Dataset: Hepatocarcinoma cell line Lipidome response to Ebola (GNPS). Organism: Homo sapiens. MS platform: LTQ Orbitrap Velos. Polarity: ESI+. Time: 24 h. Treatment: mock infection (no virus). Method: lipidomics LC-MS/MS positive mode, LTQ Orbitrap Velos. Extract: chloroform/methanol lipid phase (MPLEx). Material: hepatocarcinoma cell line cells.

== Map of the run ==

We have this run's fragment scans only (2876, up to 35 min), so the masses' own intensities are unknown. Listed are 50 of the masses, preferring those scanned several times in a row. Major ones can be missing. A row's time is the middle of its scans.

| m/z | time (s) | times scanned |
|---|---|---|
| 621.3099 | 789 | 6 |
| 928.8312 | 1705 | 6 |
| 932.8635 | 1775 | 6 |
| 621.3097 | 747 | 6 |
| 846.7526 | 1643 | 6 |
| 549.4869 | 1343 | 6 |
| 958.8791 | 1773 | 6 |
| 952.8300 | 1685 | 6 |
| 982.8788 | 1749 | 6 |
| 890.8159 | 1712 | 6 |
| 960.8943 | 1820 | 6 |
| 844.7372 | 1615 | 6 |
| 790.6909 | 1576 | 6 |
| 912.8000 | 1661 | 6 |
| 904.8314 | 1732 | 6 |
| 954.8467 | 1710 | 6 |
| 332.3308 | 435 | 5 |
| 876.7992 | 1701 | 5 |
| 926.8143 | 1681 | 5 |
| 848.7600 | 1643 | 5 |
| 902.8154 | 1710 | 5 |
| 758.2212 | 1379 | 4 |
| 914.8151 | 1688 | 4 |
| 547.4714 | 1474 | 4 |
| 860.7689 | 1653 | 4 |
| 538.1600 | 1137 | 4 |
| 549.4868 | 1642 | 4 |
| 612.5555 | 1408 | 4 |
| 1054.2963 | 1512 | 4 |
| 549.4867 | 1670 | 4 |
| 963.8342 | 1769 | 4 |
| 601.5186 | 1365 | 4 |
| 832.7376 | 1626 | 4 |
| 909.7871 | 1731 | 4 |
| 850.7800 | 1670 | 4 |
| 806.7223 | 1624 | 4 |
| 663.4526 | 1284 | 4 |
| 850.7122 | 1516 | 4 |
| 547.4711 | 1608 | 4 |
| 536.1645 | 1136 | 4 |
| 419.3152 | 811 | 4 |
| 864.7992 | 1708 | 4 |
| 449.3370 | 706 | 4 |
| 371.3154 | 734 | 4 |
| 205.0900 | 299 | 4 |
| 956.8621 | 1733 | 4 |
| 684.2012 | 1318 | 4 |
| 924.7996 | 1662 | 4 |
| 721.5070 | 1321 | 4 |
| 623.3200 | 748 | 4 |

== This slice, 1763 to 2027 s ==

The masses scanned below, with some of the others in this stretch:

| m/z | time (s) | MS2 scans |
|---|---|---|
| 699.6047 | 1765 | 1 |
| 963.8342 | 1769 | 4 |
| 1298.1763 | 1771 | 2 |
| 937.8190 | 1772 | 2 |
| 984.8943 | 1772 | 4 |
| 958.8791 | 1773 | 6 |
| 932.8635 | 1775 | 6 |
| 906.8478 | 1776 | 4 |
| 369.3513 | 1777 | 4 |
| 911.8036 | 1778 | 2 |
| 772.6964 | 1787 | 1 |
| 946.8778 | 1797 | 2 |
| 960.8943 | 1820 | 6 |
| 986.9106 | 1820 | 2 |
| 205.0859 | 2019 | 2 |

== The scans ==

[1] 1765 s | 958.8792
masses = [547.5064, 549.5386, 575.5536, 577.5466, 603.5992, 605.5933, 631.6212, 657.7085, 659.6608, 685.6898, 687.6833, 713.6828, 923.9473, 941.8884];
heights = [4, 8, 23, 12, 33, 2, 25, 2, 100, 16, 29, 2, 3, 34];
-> Ion formula C61H116NO6+; adduct and structure open. This scan alone may not settle the call.

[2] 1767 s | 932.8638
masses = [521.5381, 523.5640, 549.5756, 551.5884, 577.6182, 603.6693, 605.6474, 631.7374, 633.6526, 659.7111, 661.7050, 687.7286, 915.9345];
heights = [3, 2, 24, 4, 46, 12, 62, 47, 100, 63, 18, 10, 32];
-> Best ion formula, uncertain: C59H114NO6+. Class: Glycerolipids.
Peaks:
  633.6526 C43H85O2+

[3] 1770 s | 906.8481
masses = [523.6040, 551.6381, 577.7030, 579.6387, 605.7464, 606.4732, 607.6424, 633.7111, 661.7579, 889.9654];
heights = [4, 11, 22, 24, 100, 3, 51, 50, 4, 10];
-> Ion formula C57H112NO6+; adduct and structure open. This scan alone may not settle the call.

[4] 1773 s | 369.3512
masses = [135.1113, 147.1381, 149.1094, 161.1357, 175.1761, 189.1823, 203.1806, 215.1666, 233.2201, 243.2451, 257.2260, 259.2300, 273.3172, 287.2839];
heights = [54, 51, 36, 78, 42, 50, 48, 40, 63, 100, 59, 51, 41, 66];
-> Ion formula C27H45+; adduct and structure open. This scan alone may not settle the call. Some main peaks are unassigned, so the spectrum may be mixed.

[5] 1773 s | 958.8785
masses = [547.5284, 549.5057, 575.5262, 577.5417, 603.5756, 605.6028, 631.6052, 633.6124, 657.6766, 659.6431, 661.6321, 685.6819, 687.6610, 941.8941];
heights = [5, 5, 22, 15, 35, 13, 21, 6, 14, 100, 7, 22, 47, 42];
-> Best ion formula, uncertain: C61H116NO6+. This scan alone may not settle the call.

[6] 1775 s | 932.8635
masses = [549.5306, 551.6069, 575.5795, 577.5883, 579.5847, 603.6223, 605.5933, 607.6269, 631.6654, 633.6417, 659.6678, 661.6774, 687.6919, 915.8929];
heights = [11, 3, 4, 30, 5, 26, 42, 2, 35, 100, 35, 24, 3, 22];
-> Best ion formula, uncertain: C59H114NO6+.
Peaks:
  575.5795 C39H75O2+
  659.6678 C45H87O2+

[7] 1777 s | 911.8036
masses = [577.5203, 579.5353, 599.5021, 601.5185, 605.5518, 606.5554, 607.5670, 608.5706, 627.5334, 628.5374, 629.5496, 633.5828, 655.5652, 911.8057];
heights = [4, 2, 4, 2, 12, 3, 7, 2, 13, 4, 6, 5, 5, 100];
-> C57H108NaO6+; most likely C57H108O6 as [M+Na]+. No structure assigned.
Peaks:
  577.5203 C37H69O4+
  599.5021 C37H68NaO4+
  605.5518 C39H73O4+
  627.5334 C39H72NaO4+
  655.5652 C41H76NaO4+
  911.8057 C57H108NaO6+ precursor

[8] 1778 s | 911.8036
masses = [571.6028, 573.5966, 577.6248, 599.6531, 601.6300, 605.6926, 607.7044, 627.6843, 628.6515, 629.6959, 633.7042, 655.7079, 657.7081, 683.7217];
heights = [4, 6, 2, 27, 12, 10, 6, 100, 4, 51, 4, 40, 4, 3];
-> Ion formula C57H108NaO6+; adduct and structure open. This scan alone may not settle the call.

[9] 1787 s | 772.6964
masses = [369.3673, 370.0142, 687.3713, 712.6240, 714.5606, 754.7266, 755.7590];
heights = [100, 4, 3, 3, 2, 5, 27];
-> Best ion formula, uncertain: C53H90NO2+. This scan alone may not settle the call. Some main peaks are unassigned, so the spectrum may be mixed.

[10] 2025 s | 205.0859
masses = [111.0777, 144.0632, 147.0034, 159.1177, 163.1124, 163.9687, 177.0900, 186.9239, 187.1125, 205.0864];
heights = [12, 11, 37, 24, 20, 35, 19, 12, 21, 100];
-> Ion formula C12H13O3+; adduct and structure open. This scan alone may not settle the call.

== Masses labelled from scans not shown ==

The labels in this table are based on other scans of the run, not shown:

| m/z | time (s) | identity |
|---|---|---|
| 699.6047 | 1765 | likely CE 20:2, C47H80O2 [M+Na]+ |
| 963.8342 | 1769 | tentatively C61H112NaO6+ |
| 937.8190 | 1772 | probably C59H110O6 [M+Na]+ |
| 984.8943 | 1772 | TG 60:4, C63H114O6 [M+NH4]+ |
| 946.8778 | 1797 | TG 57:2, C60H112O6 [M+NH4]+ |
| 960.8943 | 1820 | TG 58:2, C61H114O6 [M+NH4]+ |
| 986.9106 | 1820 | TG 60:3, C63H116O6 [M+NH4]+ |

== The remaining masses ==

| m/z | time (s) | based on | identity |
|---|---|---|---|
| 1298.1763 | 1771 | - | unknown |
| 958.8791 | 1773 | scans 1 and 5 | probably C61H116NO6+ |
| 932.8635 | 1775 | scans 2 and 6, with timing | probably [M+NH4]+ of the molecule that gives 937.8190 (C59H110O6) |
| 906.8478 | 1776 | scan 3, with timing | probably [M+NH4]+ of the molecule that gives 911.8036 (C57H108O6) |
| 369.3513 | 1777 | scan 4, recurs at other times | probably C27H45+ (the spectrum may be mixed) (perhaps background, or a peak's tail) |
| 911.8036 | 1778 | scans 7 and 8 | probably C57H108O6 [M+Na]+ |
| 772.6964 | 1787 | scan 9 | tentatively C53H90NO2+ (the spectrum may be mixed) |
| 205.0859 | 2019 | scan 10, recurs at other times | probably C12H13O3+ (perhaps background, or a peak's tail) |

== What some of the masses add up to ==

- At 1772 s, 2 masses probably come from one molecule, C59H110O6: 937.8190 [M+Na]+ and 932.8635 [M+NH4]+.
- At 1778 s, 2 masses probably come from one molecule, C57H108O6: 911.8036 [M+Na]+ and 906.8478 [M+NH4]+.